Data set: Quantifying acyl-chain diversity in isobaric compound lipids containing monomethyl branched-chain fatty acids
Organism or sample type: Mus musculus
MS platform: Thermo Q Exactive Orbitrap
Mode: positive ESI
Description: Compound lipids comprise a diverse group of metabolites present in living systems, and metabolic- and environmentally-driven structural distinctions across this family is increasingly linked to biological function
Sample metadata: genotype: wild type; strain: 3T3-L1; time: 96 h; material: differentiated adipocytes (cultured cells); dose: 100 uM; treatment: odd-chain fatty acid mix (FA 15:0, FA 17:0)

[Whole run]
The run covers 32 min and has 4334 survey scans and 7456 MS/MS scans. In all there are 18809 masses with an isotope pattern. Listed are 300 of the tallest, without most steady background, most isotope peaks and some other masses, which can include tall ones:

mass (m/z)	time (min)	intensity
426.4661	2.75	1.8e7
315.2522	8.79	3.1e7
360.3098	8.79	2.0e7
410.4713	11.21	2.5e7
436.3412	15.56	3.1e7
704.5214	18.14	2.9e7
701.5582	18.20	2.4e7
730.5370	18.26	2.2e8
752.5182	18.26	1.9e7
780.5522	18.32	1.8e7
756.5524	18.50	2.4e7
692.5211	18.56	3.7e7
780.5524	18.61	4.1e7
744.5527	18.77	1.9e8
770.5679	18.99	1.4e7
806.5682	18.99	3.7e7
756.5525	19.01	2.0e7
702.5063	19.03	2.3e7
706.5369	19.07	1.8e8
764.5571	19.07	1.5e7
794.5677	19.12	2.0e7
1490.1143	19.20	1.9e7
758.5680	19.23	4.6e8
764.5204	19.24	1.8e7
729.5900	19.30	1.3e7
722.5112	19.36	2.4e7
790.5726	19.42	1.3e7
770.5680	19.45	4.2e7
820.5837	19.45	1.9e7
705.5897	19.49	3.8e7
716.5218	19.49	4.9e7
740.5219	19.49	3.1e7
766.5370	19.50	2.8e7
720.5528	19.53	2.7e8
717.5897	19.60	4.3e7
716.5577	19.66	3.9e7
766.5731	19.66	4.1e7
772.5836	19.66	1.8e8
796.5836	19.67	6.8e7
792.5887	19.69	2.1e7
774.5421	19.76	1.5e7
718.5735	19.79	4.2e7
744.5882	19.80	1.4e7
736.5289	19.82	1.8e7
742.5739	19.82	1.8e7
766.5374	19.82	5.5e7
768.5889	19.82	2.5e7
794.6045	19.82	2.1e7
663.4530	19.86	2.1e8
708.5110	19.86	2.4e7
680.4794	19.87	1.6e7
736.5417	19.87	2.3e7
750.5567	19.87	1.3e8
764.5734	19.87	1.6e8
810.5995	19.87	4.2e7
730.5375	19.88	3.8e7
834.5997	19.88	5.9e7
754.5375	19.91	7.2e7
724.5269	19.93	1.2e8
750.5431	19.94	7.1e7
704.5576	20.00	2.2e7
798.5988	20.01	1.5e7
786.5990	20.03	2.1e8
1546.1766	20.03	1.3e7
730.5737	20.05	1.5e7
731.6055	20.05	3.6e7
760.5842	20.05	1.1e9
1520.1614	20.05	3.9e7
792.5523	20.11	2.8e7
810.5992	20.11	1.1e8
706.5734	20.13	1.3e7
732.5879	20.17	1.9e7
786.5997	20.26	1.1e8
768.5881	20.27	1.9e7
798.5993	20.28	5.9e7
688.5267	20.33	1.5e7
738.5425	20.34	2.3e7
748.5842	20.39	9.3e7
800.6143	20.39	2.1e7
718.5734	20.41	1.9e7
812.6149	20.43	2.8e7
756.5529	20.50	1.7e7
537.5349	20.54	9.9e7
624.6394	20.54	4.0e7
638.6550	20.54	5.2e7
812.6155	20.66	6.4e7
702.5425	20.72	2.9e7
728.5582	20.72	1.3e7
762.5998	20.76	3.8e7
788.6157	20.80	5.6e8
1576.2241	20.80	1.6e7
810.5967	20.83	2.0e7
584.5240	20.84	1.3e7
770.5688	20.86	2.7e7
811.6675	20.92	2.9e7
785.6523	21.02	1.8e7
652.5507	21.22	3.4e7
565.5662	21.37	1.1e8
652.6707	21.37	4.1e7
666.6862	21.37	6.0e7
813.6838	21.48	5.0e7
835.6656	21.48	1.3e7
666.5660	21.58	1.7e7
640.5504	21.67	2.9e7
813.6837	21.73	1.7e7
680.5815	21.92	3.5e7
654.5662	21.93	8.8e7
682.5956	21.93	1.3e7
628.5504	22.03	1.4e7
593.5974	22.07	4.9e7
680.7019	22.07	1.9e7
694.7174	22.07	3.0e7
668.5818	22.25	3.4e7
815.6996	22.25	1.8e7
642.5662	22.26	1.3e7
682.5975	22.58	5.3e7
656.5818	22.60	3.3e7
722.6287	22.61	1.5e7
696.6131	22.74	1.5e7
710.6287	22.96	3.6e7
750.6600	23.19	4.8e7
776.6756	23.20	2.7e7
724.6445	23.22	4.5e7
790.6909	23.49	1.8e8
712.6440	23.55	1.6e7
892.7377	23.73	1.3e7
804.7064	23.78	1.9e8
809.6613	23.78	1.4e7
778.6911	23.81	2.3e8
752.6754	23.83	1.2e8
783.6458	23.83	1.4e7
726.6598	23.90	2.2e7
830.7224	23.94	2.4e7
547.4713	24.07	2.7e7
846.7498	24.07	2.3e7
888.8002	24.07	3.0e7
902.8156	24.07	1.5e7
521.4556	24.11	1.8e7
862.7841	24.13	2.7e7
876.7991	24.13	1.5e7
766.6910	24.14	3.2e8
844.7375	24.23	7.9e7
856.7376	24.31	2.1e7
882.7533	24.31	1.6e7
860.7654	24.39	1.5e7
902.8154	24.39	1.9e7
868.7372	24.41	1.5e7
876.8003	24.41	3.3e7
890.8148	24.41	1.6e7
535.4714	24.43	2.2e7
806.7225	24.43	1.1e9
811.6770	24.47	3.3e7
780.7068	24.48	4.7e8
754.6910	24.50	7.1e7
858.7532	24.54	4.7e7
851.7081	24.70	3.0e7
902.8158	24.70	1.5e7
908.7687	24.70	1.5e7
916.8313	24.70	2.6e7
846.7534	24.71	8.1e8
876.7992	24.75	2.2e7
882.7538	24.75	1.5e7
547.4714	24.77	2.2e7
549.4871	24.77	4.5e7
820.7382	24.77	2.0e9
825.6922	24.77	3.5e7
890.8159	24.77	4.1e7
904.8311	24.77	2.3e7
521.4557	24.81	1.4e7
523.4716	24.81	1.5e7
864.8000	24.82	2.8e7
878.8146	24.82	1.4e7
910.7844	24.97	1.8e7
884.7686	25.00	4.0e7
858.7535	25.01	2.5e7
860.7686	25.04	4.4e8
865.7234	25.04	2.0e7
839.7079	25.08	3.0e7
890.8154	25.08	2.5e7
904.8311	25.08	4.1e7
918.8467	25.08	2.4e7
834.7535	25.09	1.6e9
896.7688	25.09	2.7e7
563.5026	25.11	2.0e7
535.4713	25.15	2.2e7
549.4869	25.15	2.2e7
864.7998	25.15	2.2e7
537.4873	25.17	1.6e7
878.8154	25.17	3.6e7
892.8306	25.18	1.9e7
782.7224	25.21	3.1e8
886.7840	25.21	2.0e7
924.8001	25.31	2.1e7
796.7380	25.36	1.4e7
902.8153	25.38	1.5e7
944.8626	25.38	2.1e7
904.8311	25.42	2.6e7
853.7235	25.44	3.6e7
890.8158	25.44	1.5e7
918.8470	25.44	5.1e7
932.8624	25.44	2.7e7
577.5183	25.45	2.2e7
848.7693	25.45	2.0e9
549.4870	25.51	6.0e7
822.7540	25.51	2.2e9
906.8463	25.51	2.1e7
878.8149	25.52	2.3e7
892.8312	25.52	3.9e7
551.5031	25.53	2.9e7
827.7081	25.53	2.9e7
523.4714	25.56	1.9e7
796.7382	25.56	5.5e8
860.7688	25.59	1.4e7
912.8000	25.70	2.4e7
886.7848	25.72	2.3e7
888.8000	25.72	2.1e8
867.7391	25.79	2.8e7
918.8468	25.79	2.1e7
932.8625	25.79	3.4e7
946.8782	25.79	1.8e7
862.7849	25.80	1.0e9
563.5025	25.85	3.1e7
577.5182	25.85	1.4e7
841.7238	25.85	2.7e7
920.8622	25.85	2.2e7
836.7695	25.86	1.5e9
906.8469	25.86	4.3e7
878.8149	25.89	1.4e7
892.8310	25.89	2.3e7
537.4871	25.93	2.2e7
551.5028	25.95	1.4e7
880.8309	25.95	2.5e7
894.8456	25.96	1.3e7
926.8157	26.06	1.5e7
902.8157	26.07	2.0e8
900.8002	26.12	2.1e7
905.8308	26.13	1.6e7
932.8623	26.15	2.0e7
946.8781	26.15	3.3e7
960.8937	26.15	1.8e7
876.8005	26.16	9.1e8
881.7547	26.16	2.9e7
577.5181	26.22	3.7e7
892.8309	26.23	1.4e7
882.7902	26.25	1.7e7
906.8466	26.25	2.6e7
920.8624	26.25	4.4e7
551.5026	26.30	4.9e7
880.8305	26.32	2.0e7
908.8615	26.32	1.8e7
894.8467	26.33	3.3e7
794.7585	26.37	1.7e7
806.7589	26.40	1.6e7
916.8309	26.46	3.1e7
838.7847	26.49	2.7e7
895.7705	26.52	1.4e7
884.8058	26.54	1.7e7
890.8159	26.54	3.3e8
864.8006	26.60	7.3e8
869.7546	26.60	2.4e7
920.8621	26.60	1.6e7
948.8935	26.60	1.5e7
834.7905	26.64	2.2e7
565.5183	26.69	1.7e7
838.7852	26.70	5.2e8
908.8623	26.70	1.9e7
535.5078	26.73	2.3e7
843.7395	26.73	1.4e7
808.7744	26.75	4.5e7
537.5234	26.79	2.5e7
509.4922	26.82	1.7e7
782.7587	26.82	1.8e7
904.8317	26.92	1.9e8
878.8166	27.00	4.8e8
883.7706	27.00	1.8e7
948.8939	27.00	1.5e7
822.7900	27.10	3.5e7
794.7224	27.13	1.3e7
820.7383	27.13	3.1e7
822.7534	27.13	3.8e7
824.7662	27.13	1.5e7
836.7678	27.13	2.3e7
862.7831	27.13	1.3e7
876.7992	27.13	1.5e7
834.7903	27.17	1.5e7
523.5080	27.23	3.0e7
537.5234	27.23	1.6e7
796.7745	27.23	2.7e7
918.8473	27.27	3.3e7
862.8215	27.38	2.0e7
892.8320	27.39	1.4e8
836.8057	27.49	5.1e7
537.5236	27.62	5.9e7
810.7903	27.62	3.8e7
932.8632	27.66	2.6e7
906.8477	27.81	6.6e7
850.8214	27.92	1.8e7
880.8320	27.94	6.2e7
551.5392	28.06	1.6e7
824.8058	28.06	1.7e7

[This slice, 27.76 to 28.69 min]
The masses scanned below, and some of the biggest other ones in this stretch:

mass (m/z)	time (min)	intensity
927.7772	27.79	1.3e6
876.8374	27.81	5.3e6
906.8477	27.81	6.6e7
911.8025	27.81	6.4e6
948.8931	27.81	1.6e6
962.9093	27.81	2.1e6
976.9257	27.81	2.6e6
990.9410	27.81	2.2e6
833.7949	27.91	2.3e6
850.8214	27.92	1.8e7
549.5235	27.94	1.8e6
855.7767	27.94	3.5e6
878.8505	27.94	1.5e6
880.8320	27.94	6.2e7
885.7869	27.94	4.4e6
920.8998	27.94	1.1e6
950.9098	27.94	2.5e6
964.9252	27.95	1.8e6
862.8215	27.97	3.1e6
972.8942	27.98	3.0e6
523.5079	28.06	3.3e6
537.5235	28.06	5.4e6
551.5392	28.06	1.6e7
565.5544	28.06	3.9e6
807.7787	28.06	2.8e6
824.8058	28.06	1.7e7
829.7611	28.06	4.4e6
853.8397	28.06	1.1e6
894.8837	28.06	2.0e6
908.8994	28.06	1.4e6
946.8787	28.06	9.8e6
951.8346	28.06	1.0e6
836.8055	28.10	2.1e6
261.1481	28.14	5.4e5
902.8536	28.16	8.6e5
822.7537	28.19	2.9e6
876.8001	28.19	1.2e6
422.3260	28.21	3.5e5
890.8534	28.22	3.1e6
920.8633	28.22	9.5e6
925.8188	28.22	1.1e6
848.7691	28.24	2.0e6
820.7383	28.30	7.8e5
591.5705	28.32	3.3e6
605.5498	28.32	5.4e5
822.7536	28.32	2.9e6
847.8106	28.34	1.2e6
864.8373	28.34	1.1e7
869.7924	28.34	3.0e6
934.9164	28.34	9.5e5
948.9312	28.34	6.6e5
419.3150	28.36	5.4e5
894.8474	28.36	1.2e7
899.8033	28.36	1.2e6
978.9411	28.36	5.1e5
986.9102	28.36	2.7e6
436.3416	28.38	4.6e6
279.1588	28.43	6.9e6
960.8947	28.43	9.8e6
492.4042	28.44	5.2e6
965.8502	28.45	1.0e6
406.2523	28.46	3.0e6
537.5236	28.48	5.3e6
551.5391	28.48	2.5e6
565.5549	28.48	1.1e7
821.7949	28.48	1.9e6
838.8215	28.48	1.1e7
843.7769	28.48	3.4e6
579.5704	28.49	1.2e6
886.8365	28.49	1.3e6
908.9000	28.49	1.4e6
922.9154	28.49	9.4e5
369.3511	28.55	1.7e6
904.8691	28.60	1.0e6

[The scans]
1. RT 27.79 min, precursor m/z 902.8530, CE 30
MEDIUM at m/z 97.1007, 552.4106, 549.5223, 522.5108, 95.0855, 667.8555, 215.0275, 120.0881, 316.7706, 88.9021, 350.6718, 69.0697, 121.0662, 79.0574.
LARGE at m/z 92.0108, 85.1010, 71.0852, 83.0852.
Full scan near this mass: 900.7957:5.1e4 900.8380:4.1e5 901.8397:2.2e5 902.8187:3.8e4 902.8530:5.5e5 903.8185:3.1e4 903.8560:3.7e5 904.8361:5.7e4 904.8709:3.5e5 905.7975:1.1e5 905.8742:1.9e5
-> Ion formula probably C58H112NO5+.
Peak assignments:
- 549.5223 C36H69O3+
- 97.1007 C7H13+
- 95.0855 C7H11+
- 85.1010 C6H13+
- 83.0852 C6H11+
- 71.0852 C5H11+
- 69.0697 C5H9+

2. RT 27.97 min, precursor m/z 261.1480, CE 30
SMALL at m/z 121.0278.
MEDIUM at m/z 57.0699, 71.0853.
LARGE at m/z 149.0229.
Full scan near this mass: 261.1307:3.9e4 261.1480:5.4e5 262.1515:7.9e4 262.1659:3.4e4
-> Ion formula C16H21O3+; adduct and structure open.
Peak assignments:
- 149.0229 C8H5O3+
- 71.0853 C5H11+
- 57.0699 C4H9+

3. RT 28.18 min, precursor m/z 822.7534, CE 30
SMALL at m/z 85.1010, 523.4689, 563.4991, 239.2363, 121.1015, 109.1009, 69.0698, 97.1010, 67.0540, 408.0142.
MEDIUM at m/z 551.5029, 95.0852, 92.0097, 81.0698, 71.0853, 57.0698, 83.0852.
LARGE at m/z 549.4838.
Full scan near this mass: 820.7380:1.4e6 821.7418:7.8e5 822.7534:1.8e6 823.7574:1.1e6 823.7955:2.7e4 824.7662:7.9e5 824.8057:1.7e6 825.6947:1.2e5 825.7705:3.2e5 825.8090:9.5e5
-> Level 3: TG 48:1 | C51H96O6 | [M+NH4]+. Only the total of carbons and double bonds is known.
Peak assignments:
- 551.5029 C35H67O4+
- 239.2363 C16H31O+
- 121.1015 C9H13+
- 109.1009 C8H13+
- 97.1010 C7H13+
- 95.0852 C7H11+
- 85.1010 C6H13+
- 83.0852 C6H11+
- 81.0698 C6H9+
- 71.0853 C5H11+
- 69.0698 C5H9+
- 67.0540 C5H7+
- 57.0698 C4H9+

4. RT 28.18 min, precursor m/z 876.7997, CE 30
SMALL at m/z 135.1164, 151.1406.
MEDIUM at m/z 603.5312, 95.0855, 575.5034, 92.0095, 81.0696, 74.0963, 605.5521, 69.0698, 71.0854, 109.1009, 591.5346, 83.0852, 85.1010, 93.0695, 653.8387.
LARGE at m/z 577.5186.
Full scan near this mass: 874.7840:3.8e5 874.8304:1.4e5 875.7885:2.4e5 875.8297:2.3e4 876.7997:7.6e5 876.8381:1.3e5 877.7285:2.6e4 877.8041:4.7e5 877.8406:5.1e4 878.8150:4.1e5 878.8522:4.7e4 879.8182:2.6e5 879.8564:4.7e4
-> Ion formula C55H106NO6+; adduct and structure open. Class: Glycerolipids.
Peak assignments:
- 603.5312 C39H71O4+
- 591.5346 C38H71O4+
- 577.5186 C37H69O4+
- 575.5034 C37H67O4+
- 135.1164 C10H15+
- 109.1009 C8H13+
- 95.0855 C7H11+
- 93.0695 C7H9+
- 85.1010 C6H13+
- 83.0852 C6H11+
- 81.0696 C6H9+
- 71.0854 C5H11+
- 69.0698 C5H9+

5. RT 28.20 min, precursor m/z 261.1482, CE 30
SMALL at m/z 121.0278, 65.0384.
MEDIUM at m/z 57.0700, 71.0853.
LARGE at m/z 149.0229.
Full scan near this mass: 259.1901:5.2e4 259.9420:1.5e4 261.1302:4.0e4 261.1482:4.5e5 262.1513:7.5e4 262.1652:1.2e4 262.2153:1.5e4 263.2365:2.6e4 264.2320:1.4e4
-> Ion formula C16H21O3+; adduct and structure open. Class: Benzene and substituted derivatives.
Peak assignments:
- 149.0229 C8H5O3+
- 121.0278 C7H5O2+
- 71.0853 C5H11+
- 57.0700 C4H9+

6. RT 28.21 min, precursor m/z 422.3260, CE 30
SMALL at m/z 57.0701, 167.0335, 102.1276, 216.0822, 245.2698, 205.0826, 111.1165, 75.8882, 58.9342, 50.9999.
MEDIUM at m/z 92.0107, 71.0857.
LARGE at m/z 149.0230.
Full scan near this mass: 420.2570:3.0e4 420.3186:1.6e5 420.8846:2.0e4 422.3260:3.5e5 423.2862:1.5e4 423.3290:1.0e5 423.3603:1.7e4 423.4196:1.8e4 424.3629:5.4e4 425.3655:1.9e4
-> Ion C25H44NO4+, likely [M+NH4]+ of C25H40O4; structure open. Class: Benzene and substituted derivatives.
Peak assignments:
- 167.0335 C8H7O4+
- 149.0230 C8H5O3+
- 111.1165 C8H15+
- 71.0857 C5H11+
- 57.0701 C4H9+

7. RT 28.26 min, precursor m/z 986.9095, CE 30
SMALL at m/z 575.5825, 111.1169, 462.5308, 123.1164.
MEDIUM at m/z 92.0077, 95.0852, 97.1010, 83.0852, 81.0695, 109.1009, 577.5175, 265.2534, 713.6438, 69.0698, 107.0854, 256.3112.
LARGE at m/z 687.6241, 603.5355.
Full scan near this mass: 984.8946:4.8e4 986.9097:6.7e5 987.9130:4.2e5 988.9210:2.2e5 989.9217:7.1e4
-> triacylglycerol; TG 60:3; C63H116O6; [M+NH4]+. Sum composition; the individual chains are not resolved.
Peak assignments:
- 713.6438 C47H85O4+
- 577.5175 C37H69O4+
- 123.1164 C9H15+
- 111.1169 C8H15+
- 109.1009 C8H13+
- 107.0854 C8H11+
- 97.1010 C7H13+
- 95.0852 C7H11+
- 83.0852 C6H11+
- 81.0695 C6H9+
- 69.0698 C5H9+

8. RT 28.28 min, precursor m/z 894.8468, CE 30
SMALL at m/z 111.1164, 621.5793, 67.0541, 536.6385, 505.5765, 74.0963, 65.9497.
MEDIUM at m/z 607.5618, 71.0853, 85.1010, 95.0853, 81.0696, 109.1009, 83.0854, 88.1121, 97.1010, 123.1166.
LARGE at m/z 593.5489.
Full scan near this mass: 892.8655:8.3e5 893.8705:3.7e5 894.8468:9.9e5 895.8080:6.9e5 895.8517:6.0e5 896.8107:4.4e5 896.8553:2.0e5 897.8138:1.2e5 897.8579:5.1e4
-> Ion formula C56H112NO6+; adduct and structure open.
Peak assignments:
- 621.5793 C40H77O4+
- 593.5489 C38H73O4+
- 123.1166 C9H15+
- 111.1164 C8H15+
- 109.1009 C8H13+
- 97.1010 C7H13+
- 95.0853 C7H11+
- 85.1010 C6H13+
- 83.0854 C6H11+
- 81.0696 C6H9+
- 71.0853 C5H11+
- 67.0541 C5H7+

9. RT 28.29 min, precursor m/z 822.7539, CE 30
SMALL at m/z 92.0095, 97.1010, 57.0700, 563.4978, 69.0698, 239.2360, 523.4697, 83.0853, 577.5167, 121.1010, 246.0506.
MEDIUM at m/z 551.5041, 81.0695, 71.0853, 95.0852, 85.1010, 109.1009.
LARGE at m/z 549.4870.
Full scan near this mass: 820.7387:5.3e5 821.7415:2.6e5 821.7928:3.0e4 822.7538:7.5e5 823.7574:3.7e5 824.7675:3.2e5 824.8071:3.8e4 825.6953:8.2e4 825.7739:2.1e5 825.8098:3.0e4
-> [M+NH4]+ of TG 48:1, C51H96O6 (rule-based lipid annotation).
Peak assignments:
- 577.5167 C37H69O4+
- 549.4870 C35H65O4+
- 523.4697 C33H63O4+
- 239.2360 C16H31O+
- 121.1010 C9H13+
- 109.1009 C8H13+
- 97.1010 C7H13+
- 95.0852 C7H11+
- 85.1010 C6H13+
- 83.0853 C6H11+
- 81.0695 C6H9+
- 71.0853 C5H11+
- 69.0698 C5H9+
- 57.0700 C4H9+

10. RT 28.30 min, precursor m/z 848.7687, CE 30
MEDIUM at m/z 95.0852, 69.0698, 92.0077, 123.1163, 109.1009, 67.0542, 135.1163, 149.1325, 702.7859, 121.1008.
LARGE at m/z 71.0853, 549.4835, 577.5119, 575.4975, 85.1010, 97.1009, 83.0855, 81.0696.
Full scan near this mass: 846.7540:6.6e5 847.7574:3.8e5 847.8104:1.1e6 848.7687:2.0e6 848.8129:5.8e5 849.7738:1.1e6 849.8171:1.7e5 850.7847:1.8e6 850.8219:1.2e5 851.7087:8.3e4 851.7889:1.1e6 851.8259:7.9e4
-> Ion formula probably C53H102NO6+.
Peak assignments:
- 149.1325 C11H17+
- 135.1163 C10H15+
- 123.1163 C9H15+
- 121.1008 C9H13+
- 109.1009 C8H13+
- 97.1009 C7H13+
- 95.0852 C7H11+
- 85.1010 C6H13+
- 83.0855 C6H11+
- 81.0696 C6H9+
- 71.0853 C5H11+
- 69.0698 C5H9+
- 67.0542 C5H7+

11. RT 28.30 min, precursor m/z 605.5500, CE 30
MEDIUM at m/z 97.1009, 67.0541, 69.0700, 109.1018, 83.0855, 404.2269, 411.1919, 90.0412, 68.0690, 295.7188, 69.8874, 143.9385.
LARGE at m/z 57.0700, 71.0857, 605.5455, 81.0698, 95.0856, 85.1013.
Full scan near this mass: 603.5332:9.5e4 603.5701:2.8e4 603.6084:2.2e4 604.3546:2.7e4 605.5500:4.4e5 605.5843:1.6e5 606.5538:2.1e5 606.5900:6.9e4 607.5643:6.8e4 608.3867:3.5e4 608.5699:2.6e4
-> Ion formula C39H73O4+; adduct and structure open.
Peak assignments:
- 605.5455 C39H73O4+ (precursor)
- 109.1018 C8H13+
- 97.1009 C7H13+
- 95.0856 C7H11+
- 85.1013 C6H13+
- 83.0855 C6H11+
- 81.0698 C6H9+
- 71.0857 C5H11+
- 69.0700 C5H9+
- 67.0541 C5H7+
- 57.0700 C4H9+

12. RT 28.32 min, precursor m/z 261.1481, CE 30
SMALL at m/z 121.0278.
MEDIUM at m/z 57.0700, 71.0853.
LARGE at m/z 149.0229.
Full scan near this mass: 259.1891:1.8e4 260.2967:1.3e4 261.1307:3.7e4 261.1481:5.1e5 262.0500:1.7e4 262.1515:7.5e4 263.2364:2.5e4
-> Ion formula C16H21O3+; adduct and structure open. Class: Benzene and substituted derivatives.
Peak assignments:
- 149.0229 C8H5O3+
- 71.0853 C5H11+
- 57.0700 C4H9+

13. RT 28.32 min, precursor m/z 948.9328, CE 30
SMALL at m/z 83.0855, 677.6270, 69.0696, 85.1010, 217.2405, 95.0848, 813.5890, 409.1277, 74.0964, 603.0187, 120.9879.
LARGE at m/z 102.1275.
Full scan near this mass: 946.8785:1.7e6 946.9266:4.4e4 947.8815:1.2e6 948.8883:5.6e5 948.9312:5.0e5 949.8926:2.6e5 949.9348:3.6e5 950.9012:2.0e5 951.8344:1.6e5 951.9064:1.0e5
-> Low-mass fragments fit 102.1275 C6H16N+, 83.0855 C6H11+. Formula: undetermined. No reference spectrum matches. The spectrum may be mixed.

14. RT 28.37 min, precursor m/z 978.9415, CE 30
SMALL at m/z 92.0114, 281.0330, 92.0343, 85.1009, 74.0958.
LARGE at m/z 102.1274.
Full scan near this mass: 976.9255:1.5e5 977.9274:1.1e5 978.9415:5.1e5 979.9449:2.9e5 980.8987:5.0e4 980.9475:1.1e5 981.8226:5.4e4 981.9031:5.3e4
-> Ion formula probably C62H124NO6+.
Peak assignments:
- 85.1009 C6H13+

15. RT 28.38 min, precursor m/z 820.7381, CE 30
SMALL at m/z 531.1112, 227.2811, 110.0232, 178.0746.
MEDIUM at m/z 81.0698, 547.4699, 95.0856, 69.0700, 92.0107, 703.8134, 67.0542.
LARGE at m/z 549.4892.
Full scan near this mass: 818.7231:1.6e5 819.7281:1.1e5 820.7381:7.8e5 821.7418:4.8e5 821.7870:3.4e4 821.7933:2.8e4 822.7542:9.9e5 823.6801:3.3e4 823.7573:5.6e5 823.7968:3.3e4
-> Level 3: TG 48:2 | C51H94O6 | [M+NH4]+. Sum composition; the individual chains are not resolved.
Peak assignments:
- 547.4699 C35H63O4+
- 110.0232 C5H4NO2+
- 95.0856 C7H11+
- 81.0698 C6H9+
- 69.0700 C5H9+
- 67.0542 C5H7+

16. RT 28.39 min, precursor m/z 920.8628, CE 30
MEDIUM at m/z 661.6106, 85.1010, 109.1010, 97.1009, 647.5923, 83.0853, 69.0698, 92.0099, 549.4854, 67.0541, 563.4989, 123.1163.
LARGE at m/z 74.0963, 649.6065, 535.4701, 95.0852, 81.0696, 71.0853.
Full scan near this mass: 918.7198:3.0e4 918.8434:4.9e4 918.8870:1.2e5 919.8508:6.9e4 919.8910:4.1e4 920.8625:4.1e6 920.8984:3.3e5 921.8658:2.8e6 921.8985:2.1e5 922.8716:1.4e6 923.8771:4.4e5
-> Ion formula C58H114NO6+; adduct and structure open.
Peak assignments:
- 661.6106 C43H81O4+
- 549.4854 C35H65O4+
- 535.4701 C34H63O4+
- 123.1163 C9H15+
- 109.1010 C8H13+
- 97.1009 C7H13+
- 95.0852 C7H11+
- 85.1010 C6H13+
- 83.0853 C6H11+
- 81.0696 C6H9+
- 71.0853 C5H11+
- 69.0698 C5H9+
- 67.0541 C5H7+

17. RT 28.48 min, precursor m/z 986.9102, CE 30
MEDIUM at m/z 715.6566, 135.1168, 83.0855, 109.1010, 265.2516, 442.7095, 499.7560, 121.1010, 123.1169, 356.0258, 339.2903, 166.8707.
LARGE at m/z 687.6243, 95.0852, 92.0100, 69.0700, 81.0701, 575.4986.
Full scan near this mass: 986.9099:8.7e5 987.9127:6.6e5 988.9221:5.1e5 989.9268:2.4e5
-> Lipid: TG 60:3 (C63H116O6, [M+NH4]+). Sum composition; the individual chains are not resolved.
Peak assignments:
- 715.6566 C47H87O4+
- 339.2903 C24H37N+•
- 265.2516 C18H33O+
- 135.1168 C10H15+
- 123.1169 C9H15+
- 121.1010 C9H13+
- 109.1010 C8H13+
- 95.0852 C7H11+
- 83.0855 C6H11+
- 81.0701 C6H9+
- 69.0700 C5H9+

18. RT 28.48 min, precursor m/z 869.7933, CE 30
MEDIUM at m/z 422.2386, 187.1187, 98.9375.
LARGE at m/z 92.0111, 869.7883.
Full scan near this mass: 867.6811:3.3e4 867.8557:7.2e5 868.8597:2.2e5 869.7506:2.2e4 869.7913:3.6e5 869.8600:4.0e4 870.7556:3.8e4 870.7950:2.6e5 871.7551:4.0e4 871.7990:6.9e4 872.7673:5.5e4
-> Ion formula probably C55H106NaO5+. Another ion of the same compound would help confirm this.

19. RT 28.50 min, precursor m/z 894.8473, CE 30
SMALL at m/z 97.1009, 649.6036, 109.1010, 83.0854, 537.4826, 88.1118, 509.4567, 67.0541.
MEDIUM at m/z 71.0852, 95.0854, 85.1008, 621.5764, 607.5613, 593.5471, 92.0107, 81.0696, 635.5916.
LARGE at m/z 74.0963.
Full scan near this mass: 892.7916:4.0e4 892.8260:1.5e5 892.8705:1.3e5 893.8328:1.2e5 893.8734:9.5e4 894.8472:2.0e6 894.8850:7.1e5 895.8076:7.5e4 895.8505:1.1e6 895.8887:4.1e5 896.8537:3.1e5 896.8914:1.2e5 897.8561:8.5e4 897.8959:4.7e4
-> Ion formula C56H112NO6+; adduct and structure open. Class: Glycerolipids.
Peak assignments:
- 593.5471 C38H73O4+
- 509.4567 C32H61O4+
- 109.1010 C8H13+
- 97.1009 C7H13+
- 95.0854 C7H11+
- 85.1008 C6H13+
- 83.0854 C6H11+
- 81.0696 C6H9+
- 71.0852 C5H11+
- 67.0541 C5H7+

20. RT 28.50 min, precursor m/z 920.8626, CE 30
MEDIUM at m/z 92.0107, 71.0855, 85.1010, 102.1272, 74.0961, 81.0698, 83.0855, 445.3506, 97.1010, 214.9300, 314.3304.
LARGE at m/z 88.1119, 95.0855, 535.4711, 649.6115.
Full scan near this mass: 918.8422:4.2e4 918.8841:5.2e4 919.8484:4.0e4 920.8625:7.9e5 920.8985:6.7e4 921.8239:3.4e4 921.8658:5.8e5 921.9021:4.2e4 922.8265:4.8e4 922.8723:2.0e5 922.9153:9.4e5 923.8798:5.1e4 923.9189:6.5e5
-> Ion formula C58H114NO6+; adduct and structure open.
Peak assignments:
- 649.6115 C42H81O4+
- 535.4711 C34H63O4+
- 445.3506 C25H49O6+
- 97.1010 C7H13+
- 95.0855 C7H11+
- 85.1010 C6H13+
- 83.0855 C6H11+
- 81.0698 C6H9+
- 71.0855 C5H11+

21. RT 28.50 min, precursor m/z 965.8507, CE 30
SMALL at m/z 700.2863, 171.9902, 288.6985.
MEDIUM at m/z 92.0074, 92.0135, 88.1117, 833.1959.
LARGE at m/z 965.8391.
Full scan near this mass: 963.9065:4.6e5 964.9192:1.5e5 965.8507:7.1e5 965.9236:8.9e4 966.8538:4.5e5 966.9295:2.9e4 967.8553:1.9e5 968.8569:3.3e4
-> Ion formula probably C61H114NaO6+. Another ion of the same compound would help confirm this.

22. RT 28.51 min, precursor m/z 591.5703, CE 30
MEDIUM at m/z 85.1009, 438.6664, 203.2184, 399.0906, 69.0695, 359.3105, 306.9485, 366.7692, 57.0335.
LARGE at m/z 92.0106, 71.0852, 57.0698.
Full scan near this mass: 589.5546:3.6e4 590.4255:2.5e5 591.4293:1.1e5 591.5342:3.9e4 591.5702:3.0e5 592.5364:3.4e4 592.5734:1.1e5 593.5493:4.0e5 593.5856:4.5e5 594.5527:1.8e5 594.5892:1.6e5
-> Low-mass fragments fit 85.1009 C6H13+, 71.0852 C5H11+, 69.0695 C5H9+, 57.0698 C4H9+, 57.0335 C3H5O+. Formula: undetermined. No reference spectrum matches.

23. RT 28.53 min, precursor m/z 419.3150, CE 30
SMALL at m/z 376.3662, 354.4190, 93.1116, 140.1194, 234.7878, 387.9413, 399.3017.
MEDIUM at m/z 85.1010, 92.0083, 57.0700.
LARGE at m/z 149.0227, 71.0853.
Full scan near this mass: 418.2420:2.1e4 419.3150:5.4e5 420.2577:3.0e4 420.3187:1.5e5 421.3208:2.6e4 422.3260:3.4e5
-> Ion C26H43O4+, likely [M+H]+ of C26H42O4; structure open. Class: Benzene and substituted derivatives.
Peak assignments:
- 149.0227 C8H5O3+
- 85.1010 C6H13+
- 71.0853 C5H11+
- 57.0700 C4H9+

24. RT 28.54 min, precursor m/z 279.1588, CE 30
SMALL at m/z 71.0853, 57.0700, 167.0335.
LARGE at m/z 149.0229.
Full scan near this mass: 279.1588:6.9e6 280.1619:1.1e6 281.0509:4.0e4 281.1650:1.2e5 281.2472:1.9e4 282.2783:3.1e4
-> Tentatively MEHP, CCCCC(CC)COC(=O)c1ccccc1C(=O)O (C16H22O4, [M+H]+). Class: Benzene and substituted derivatives.
Peak assignments:
- 167.0335 C8H7O4+
- 149.0229 C8H5O3+
- 71.0853 C5H11+
- 57.0700 C4H9+
Chance of each structure for C16H22O4 [M+H]+:
- MEHP, CCCCC(CC)COC(=O)c1ccccc1C(=O)O, p=67%
- Octyl hydrogen phthalate, CCCCCCCCOC(=O)c1ccccc1C(=O)O, p=4%
- other, p=29%

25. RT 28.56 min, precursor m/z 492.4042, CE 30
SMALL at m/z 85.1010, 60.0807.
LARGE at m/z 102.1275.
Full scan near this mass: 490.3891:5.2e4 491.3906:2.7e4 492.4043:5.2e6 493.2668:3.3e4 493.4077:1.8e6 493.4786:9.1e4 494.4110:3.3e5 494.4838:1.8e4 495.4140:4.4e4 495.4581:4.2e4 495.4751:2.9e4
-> Ion formula probably C30H54NO4+.

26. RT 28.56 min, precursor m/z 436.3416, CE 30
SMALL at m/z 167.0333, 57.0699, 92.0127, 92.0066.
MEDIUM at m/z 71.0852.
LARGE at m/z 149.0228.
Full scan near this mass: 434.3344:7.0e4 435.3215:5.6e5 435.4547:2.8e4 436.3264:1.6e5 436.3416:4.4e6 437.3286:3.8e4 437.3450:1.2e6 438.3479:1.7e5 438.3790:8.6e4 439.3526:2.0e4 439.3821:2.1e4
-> Ion C26H46NO4+, likely [M+NH4]+ of C26H42O4; structure open. Class: Benzene and substituted derivatives.
Peak assignments:
- 167.0333 C8H7O4+
- 149.0228 C8H5O3+
- 71.0852 C5H11+
- 57.0699 C4H9+
Chance of each structure for C26H42O4 [M+NH4]+:
- Dinonyl phthalate, CCCCCCCCCOC(=O)c1ccccc1C(=O)OCCCCCCCCC, p=11%
- Octyl decyl phthalate, CCCCCCCCCCOC(=O)c1ccccc1C(=O)OCCCCCCCC, p=5%
- 1-O-heptyl 2-O-undecyl benzene-1,2-dicarboxylate, CCCCCCCCCCCOC(=O)c1ccccc1C(=O)OCCCCCCC, p=4%
- bis(2-ethylheptyl) benzene-1,2-dicarboxylate, CCCCCC(CC)COC(=O)c1ccccc1C(=O)OCC(CC)CCCCC, p=3%
- other, p=77%

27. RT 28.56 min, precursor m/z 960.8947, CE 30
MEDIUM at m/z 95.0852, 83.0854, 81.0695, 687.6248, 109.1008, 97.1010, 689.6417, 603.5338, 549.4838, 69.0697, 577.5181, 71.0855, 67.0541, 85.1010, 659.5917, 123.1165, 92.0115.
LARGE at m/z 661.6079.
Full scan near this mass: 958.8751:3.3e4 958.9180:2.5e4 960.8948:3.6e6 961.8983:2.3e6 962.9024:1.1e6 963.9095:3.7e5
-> triacylglycerol; TG 58:2; C61H114O6; [M+NH4]+.
Peak assignments:
- 689.6417 C45H85O4+
- 687.6248 C45H83O4+
- 603.5338 C39H71O4+
- 577.5181 C37H69O4+
- 123.1165 C9H15+
- 109.1008 C8H13+
- 97.1010 C7H13+
- 95.0852 C7H11+
- 85.1010 C6H13+
- 83.0854 C6H11+
- 81.0695 C6H9+
- 71.0855 C5H11+
- 69.0697 C5H9+
- 67.0541 C5H7+

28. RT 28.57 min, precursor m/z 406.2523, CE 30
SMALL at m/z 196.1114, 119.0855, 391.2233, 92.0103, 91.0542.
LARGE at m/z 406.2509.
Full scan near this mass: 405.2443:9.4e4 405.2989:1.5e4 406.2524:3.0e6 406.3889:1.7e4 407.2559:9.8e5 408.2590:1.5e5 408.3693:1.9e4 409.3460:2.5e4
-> Tentatively diAMS, CC(C)(c1ccccc1)c1ccc(Nc2ccc(C(C)(C)c3ccccc3)cc2)cc1 (C30H31N, [M+H]+). Class: Benzene and substituted derivatives.
Peak assignments:
- 406.2509 C30H32N+ (precursor)
- 196.1114 C14H14N+
- 119.0855 C9H11+
- 91.0542 C7H7+
Chance of each structure for C30H31N [M+H]+:
- diAMS, CC(C)(c1ccccc1)c1ccc(Nc2ccc(C(C)(C)c3ccccc3)cc2)cc1, p=68%
- other, p=32%

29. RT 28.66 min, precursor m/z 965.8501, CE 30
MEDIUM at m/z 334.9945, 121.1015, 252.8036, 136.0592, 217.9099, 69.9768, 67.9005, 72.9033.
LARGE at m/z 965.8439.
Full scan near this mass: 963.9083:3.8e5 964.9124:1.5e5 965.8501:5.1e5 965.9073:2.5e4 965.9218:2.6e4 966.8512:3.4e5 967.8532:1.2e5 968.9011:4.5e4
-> Comes out with scan 27, and together they fit one molecule, C61H114O6, as [M+NH4]+ there and [M+Na]+ here. So this ion is probably C61H114NaO6+.

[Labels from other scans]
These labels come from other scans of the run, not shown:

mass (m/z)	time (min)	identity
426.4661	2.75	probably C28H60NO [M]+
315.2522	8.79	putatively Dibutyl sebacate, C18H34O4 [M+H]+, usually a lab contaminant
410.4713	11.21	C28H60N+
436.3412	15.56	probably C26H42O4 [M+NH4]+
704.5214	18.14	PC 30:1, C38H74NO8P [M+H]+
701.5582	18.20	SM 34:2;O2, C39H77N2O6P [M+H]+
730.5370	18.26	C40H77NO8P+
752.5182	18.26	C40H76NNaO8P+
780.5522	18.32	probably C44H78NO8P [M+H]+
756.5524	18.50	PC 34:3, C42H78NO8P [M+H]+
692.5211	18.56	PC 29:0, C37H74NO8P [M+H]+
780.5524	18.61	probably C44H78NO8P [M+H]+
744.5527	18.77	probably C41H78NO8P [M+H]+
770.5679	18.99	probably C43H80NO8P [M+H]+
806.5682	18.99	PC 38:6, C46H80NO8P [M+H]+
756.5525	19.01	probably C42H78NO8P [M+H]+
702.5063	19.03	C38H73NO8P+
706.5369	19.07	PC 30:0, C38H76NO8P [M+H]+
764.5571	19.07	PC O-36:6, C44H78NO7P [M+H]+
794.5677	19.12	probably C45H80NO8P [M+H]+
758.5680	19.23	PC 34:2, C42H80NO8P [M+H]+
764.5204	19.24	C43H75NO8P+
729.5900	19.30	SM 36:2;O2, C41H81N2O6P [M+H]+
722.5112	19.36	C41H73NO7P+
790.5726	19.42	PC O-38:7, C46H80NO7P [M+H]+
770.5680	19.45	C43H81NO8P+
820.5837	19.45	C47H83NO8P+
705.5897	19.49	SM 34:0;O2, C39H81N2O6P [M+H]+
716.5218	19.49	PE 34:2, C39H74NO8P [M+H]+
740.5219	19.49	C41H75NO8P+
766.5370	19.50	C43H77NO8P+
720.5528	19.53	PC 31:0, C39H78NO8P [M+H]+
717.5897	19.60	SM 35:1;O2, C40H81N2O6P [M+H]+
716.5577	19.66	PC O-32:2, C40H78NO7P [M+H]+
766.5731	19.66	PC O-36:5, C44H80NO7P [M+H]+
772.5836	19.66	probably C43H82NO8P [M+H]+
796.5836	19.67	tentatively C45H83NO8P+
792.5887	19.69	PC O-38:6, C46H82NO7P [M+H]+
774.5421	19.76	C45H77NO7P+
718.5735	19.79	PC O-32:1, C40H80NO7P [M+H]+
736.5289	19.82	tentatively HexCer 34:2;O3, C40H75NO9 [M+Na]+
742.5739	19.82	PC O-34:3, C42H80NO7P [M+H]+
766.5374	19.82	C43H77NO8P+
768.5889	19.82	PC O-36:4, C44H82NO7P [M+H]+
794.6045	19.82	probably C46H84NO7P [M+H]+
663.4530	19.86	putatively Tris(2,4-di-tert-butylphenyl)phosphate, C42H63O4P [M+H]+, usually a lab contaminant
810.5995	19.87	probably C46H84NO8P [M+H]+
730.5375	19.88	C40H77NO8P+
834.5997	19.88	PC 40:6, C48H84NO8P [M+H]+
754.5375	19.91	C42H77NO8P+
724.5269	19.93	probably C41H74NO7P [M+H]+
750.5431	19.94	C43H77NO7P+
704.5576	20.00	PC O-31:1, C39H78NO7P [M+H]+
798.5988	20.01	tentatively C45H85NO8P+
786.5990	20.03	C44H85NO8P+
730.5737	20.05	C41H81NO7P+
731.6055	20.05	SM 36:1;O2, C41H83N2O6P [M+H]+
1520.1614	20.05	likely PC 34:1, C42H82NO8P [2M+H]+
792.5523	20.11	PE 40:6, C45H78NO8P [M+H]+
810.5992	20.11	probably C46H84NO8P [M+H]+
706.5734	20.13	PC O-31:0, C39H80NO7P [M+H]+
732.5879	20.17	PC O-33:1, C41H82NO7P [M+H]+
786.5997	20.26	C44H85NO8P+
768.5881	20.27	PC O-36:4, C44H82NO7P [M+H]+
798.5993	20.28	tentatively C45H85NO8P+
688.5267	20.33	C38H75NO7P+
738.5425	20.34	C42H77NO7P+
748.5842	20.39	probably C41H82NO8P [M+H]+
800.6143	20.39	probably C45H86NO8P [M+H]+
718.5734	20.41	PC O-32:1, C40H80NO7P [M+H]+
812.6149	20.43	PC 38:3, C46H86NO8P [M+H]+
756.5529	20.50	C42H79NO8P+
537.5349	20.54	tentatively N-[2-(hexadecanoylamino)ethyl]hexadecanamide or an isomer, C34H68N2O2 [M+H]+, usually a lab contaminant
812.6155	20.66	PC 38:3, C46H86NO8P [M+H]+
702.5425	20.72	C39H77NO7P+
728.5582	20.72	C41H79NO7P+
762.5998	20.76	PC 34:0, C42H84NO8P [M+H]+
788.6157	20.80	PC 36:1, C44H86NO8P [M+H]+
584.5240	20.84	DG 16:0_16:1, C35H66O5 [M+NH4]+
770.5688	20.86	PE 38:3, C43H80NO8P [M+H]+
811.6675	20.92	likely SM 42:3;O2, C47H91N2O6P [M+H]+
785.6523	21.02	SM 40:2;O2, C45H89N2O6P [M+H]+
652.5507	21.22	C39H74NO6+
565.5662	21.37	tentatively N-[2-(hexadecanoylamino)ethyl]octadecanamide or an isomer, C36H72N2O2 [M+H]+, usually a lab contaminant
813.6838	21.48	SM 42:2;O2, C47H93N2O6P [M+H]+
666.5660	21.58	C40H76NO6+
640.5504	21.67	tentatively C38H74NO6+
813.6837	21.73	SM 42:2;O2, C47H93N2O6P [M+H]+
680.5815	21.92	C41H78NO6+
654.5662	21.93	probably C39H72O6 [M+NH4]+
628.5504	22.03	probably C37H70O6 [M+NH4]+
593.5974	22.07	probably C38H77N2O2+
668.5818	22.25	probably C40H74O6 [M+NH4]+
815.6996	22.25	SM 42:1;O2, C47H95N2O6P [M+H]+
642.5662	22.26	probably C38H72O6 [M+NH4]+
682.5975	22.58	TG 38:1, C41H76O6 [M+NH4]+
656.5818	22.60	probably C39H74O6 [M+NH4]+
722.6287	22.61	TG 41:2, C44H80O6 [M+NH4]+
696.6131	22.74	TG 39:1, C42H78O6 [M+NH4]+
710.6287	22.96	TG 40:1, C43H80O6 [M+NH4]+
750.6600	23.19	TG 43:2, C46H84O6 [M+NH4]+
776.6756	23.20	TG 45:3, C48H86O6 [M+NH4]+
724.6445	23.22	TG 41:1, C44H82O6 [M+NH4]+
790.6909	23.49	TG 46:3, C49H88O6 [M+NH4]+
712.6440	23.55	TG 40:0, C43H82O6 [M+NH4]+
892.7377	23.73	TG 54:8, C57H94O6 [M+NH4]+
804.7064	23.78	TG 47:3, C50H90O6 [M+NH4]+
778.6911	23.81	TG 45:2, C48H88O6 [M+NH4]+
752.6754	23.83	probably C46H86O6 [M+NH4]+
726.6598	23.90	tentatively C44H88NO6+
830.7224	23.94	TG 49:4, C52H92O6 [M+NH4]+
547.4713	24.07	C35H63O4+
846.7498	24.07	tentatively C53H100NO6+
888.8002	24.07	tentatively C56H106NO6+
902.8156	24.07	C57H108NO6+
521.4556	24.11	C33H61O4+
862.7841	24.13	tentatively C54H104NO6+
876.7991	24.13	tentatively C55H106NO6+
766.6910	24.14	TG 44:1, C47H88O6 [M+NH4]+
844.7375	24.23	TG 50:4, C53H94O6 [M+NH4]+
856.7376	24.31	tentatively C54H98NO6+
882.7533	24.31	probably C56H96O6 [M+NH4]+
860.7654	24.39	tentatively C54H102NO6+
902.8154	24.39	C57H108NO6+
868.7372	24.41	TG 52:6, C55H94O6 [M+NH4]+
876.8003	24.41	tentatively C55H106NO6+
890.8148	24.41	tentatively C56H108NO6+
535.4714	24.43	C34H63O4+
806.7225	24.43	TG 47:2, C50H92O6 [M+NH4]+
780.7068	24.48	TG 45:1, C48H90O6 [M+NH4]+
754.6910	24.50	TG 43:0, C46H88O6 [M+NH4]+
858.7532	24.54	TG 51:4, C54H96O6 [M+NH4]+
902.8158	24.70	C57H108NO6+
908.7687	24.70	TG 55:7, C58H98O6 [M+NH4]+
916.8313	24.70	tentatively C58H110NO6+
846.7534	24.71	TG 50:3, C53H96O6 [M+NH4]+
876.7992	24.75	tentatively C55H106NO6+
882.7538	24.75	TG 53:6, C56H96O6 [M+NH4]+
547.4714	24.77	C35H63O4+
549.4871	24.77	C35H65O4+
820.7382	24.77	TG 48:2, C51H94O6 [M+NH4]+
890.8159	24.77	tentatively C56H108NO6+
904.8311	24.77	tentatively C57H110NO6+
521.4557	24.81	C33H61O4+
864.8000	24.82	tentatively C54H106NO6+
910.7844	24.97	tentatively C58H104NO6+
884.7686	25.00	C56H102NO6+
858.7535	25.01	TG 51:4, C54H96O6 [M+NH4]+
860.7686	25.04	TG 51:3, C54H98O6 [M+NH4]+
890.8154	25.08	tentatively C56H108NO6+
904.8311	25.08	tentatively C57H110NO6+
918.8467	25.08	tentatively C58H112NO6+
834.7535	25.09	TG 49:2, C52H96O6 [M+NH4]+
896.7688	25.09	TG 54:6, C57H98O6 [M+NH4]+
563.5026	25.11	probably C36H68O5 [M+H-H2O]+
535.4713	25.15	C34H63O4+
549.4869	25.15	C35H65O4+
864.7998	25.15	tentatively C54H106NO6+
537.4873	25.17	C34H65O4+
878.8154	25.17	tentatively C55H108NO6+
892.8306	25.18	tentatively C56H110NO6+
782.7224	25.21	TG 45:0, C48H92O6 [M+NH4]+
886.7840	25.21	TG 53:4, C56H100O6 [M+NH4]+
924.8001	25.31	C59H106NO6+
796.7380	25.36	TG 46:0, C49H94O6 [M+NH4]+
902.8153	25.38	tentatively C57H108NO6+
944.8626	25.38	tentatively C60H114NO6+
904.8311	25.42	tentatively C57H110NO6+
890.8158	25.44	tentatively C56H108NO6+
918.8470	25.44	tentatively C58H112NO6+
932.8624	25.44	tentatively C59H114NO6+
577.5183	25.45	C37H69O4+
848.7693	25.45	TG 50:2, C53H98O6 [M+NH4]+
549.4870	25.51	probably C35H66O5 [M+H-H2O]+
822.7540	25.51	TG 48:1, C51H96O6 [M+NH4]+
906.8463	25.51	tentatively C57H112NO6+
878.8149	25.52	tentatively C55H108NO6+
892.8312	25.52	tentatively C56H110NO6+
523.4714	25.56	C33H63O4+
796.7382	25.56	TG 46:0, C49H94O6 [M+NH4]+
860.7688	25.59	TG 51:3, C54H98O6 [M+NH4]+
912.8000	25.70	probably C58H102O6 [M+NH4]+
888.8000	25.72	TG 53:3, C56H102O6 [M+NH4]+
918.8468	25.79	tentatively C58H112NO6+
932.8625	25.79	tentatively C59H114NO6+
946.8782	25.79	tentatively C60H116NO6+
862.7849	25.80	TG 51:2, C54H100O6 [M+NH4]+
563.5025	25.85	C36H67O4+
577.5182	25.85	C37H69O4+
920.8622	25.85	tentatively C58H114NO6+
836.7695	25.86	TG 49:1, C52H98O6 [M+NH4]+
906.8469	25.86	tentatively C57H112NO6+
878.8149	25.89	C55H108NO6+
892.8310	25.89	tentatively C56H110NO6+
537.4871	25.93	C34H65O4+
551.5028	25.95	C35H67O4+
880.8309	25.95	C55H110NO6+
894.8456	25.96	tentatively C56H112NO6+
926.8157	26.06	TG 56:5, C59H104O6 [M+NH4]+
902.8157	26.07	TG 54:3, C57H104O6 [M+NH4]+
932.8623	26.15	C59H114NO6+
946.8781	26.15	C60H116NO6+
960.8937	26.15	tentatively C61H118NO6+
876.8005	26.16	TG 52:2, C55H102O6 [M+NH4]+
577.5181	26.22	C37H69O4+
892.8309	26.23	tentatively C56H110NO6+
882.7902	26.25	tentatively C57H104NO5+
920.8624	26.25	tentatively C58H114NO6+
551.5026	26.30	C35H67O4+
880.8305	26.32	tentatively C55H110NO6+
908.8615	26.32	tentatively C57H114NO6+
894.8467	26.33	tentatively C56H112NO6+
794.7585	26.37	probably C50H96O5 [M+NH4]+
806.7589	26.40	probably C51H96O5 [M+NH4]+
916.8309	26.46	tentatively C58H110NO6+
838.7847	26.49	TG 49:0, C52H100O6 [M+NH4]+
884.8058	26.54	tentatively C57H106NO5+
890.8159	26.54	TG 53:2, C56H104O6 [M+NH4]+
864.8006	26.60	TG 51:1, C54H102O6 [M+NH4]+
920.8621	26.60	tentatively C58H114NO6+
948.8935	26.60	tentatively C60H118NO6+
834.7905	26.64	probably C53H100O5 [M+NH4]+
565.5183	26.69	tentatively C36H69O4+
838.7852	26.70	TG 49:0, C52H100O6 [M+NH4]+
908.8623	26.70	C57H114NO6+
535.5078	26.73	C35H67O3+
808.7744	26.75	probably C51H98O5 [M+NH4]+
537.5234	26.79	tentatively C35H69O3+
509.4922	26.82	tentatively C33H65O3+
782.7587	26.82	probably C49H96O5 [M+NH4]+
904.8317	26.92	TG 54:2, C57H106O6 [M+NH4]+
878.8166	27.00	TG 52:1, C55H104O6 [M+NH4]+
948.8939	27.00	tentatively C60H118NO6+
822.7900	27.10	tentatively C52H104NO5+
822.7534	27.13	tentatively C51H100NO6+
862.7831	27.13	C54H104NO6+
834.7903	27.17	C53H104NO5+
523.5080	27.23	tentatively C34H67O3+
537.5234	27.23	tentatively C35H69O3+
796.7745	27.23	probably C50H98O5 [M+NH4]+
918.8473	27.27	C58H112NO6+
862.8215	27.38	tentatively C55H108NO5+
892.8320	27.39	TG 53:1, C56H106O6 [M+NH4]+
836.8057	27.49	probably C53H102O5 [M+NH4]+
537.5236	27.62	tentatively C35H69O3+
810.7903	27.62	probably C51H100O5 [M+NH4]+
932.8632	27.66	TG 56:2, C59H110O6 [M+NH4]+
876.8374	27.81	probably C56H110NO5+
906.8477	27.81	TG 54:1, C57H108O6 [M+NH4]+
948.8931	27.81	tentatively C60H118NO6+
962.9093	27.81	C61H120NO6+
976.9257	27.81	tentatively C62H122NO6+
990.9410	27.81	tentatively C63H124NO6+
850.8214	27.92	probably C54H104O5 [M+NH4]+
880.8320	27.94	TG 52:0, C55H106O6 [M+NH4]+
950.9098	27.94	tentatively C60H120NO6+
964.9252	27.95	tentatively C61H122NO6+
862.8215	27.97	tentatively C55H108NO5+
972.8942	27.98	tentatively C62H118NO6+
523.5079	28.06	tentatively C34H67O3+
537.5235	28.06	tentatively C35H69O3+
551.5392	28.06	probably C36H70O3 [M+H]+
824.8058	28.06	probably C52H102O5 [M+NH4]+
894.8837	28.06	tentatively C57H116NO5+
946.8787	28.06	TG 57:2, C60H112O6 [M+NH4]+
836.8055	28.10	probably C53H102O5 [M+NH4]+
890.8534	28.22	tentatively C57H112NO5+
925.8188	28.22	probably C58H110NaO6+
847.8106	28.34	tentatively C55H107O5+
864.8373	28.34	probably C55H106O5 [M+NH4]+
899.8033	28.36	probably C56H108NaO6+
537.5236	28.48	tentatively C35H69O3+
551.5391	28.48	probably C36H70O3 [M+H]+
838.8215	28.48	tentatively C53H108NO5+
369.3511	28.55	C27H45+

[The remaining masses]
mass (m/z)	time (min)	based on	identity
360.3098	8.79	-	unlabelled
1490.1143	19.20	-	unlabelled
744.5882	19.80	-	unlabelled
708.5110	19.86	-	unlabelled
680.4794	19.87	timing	probably [M+NH4]+ of the molecule that gives 663.4530 (putatively Tris(2,4-di-tert-butylphenyl)phosphate), usually a lab contaminant
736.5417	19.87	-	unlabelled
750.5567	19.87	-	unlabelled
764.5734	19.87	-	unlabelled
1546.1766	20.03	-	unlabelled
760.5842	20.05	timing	probably [M+H]+ of the molecule that gives 1520.1614 (likely PC 34:1)
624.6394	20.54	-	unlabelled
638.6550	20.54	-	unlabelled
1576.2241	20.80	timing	probably [2M+H]+ of the molecule that gives 788.6157 (PC 36:1)
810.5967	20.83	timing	probably [M+Na]+ of the molecule that gives 788.6157 (PC 36:1)
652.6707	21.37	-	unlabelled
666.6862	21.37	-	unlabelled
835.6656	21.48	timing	probably [M+Na]+ of the molecule that gives 813.6838 (SM 42:2;O2)
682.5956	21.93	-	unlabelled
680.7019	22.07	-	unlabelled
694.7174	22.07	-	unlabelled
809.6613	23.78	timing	probably [M+Na]+ of the molecule that gives 804.7064 (TG 47:3)
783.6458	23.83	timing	probably [M+Na]+ of the molecule that gives 778.6911 (TG 45:2)
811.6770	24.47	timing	probably [M+Na]+ of the molecule that gives 806.7225 (TG 47:2)
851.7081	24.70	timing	probably [M+Na]+ of the molecule that gives 846.7534 (TG 50:3)
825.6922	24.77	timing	probably [M+Na]+ of the molecule that gives 820.7382 (TG 48:2)
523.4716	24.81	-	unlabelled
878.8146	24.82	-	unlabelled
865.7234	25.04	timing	probably [M+Na]+ of the molecule that gives 860.7686 (TG 51:3)
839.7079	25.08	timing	probably [M+Na]+ of the molecule that gives 834.7535 (TG 49:2)
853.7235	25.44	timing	probably [M+Na]+ of the molecule that gives 848.7693 (TG 50:2)
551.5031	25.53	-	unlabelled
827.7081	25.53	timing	probably [M+Na]+ of the molecule that gives 822.7540 (TG 48:1)
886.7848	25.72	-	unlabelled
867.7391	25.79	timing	probably [M+Na]+ of the molecule that gives 862.7849 (TG 51:2)
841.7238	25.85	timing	probably [M+Na]+ of the molecule that gives 836.7695 (TG 49:1)
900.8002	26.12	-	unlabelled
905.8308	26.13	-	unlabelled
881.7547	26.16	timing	probably [M+Na]+ of the molecule that gives 876.8005 (TG 52:2)
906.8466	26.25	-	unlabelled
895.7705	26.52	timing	probably [M+Na]+ of the molecule that gives 890.8159 (TG 53:2)
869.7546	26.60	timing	probably [M+Na]+ of the molecule that gives 864.8006 (TG 51:1)
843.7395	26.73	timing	probably [M+Na]+ of the molecule that gives 838.7852 (TG 49:0)
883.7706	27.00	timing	probably [M+Na]+ of the molecule that gives 878.8166 (TG 52:1)
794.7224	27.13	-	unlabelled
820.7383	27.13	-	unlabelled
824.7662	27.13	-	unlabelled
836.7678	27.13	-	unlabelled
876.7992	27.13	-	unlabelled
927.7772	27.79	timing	probably [M+K]+ of the molecule that gives 906.8477 (TG 54:1)
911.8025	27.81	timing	probably [M+Na]+ of the molecule that gives 906.8477 (TG 54:1)
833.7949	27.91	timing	probably [M+H]+ of the molecule that gives 850.8214 (C54H104O5)
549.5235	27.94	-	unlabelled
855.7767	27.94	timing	probably [M+Na]+ of the molecule that gives 850.8214 (C54H104O5)
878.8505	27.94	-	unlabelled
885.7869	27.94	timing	probably [M+Na]+ of the molecule that gives 880.8320 (TG 52:0)
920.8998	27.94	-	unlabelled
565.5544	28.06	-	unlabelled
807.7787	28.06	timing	probably [M+H]+ of the molecule that gives 824.8058 (C52H102O5)
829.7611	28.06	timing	probably [M+Na]+ of the molecule that gives 824.8058 (C52H102O5)
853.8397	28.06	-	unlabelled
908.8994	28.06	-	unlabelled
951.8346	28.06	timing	probably [M+Na]+ of the molecule that gives 946.8787 (TG 57:2)
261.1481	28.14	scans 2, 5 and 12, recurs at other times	C16H21O3+ (perhaps background, or a peak's tail)
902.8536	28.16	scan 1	tentatively C58H112NO5+
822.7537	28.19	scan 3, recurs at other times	TG 48:1, C51H96O6 [M+NH4]+ (perhaps background, or a peak's tail)
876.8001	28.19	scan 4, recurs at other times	C55H106NO6+ (perhaps background, or a peak's tail)
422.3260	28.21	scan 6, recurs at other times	probably C25H40O4 [M+NH4]+ (perhaps background, or a peak's tail)
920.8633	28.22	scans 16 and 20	C58H114NO6+
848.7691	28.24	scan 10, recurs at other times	tentatively C53H102NO6+ (perhaps background, or a peak's tail)
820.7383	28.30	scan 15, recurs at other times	TG 48:2, C51H94O6 [M+NH4]+ (perhaps background, or a peak's tail)
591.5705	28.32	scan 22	unlabelled
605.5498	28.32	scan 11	C39H73O4+
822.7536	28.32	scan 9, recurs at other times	TG 48:1, C51H96O6 [M+NH4]+ (perhaps background, or a peak's tail)
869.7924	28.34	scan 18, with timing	probably [M+Na]+ of the molecule that gives 864.8373 (C55H106O5)
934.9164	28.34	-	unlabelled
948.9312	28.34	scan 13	unlabelled
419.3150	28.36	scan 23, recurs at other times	probably C26H42O4 [M+H]+ (perhaps background, or a peak's tail)
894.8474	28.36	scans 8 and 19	C56H112NO6+
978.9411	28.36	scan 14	tentatively C62H124NO6+
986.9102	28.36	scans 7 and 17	TG 60:3, C63H116O6 [M+NH4]+
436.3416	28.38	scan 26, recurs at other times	probably C26H42O4 [M+NH4]+ (perhaps background, or a peak's tail)
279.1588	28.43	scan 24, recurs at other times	tentatively MEHP, C16H22O4 [M+H]+, usually a lab contaminant (perhaps background, or a peak's tail)
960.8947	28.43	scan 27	TG 58:2, C61H114O6 [M+NH4]+
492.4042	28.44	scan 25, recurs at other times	tentatively C30H54NO4+ (perhaps background, or a peak's tail)
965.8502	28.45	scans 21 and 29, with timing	probably [M+Na]+ of the molecule that gives 960.8947 (TG 58:2)
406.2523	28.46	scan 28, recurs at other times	tentatively diAMS, C30H31N [M+H]+, usually a lab contaminant (perhaps background, or a peak's tail)
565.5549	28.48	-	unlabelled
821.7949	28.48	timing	probably [M+H]+ of the molecule that gives 838.8215 (tentatively C53H104O5)
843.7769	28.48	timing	probably [M+Na]+ of the molecule that gives 838.8215 (tentatively C53H104O5)
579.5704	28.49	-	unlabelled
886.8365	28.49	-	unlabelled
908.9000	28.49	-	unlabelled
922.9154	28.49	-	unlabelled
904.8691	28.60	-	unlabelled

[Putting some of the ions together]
- At 19.86 min, 2 masses probably come from one molecule, putatively Tris(2,4-di-tert-butylphenyl)phosphate (C42H63O4P), usually a lab contaminant: 663.4530 [M+H]+ and 680.4794 [M+NH4]+.
- At 20.05 min, 2 masses probably come from one molecule, likely PC 34:1 (C42H82NO8P): 1520.1614 [2M+H]+ and 760.5842 [M+H]+.
- At 20.80 min, 3 masses probably come from one molecule, PC 36:1 (C44H86NO8P): 788.6157 [M+H]+, 810.5967 [M+Na]+ and 1576.2241 [2M+H]+.
- At 21.48 min, 2 masses probably come from one molecule, SM 42:2;O2 (C47H93N2O6P): 813.6838 [M+H]+ and 835.6656 [M+Na]+.
- At 23.78 min, 2 masses probably come from one molecule, TG 47:3 (C50H90O6): 804.7064 [M+NH4]+ and 809.6613 [M+Na]+.
- At 23.81 min, 2 masses probably come from one molecule, TG 45:2 (C48H88O6): 778.6911 [M+NH4]+ and 783.6458 [M+Na]+.
- At 24.43 min, 2 masses probably come from one molecule, TG 47:2 (C50H92O6): 806.7225 [M+NH4]+ and 811.6770 [M+Na]+.
- At 24.71 min, 2 masses probably come from one molecule, TG 50:3 (C53H96O6): 846.7534 [M+NH4]+ and 851.7081 [M+Na]+.
- At 24.77 min, 2 masses probably come from one molecule, TG 48:2 (C51H94O6): 820.7382 [M+NH4]+ and 825.6922 [M+Na]+.
- At 25.04 min, 2 masses probably come from one molecule, TG 51:3 (C54H98O6): 860.7686 [M+NH4]+ and 865.7234 [M+Na]+.
- At 25.09 min, 2 masses probably come from one molecule, TG 49:2 (C52H96O6): 834.7535 [M+NH4]+ and 839.7079 [M+Na]+.
- At 25.45 min, 2 masses probably come from one molecule, TG 50:2 (C53H98O6): 848.7693 [M+NH4]+ and 853.7235 [M+Na]+.
- At 25.51 min, 2 masses probably come from one molecule, TG 48:1 (C51H96O6): 822.7540 [M+NH4]+ and 827.7081 [M+Na]+.
- At 25.80 min, 2 masses probably come from one molecule, TG 51:2 (C54H100O6): 862.7849 [M+NH4]+ and 867.7391 [M+Na]+.
- At 25.86 min, 2 masses probably come from one molecule, TG 49:1 (C52H98O6): 836.7695 [M+NH4]+ and 841.7238 [M+Na]+.
- At 26.16 min, 2 masses probably come from one molecule, TG 52:2 (C55H102O6): 876.8005 [M+NH4]+ and 881.7547 [M+Na]+.
- At 26.54 min, 2 masses probably come from one molecule, TG 53:2 (C56H104O6): 890.8159 [M+NH4]+ and 895.7705 [M+Na]+.
- At 26.60 min, 2 masses probably come from one molecule, TG 51:1 (C54H102O6): 864.8006 [M+NH4]+ and 869.7546 [M+Na]+.
- At 26.70 min, 2 masses probably come from one molecule, TG 49:0 (C52H100O6): 838.7852 [M+NH4]+ and 843.7395 [M+Na]+.
- At 27.00 min, 2 masses probably come from one molecule, TG 52:1 (C55H104O6): 878.8166 [M+NH4]+ and 883.7706 [M+Na]+.
- At 27.81 min, 3 masses probably come from one molecule, TG 54:1 (C57H108O6): 906.8477 [M+NH4]+, 911.8025 [M+Na]+ and 927.7772 [M+K]+.
- At 27.92 min, 3 masses probably come from one molecule, C54H104O5: 850.8214 [M+NH4]+, 833.7949 [M+H]+ and 855.7767 [M+Na]+.
- At 27.94 min, 2 masses probably come from one molecule, TG 52:0 (C55H106O6): 880.8320 [M+NH4]+ and 885.7869 [M+Na]+.
- At 28.06 min, 2 masses probably come from one molecule, TG 57:2 (C60H112O6): 946.8787 [M+NH4]+ and 951.8346 [M+Na]+.
- At 28.06 min, 3 masses probably come from one molecule, C52H102O5: 824.8058 [M+NH4]+, 807.7787 [M+H]+ and 829.7611 [M+Na]+.
- At 28.34 min, 2 masses probably come from one molecule, C55H106O5: 864.8373 [M+NH4]+ and 869.7924 [M+Na]+.
- At 28.43 min, 2 masses probably come from one molecule, TG 58:2 (C61H114O6): 960.8947 [M+NH4]+ and 965.8502 [M+Na]+.
- At 28.48 min, 3 masses probably come from one molecule, C53H104O5: 838.8215 [M+NH4]+, 821.7949 [M+H]+ and 843.7769 [M+Na]+.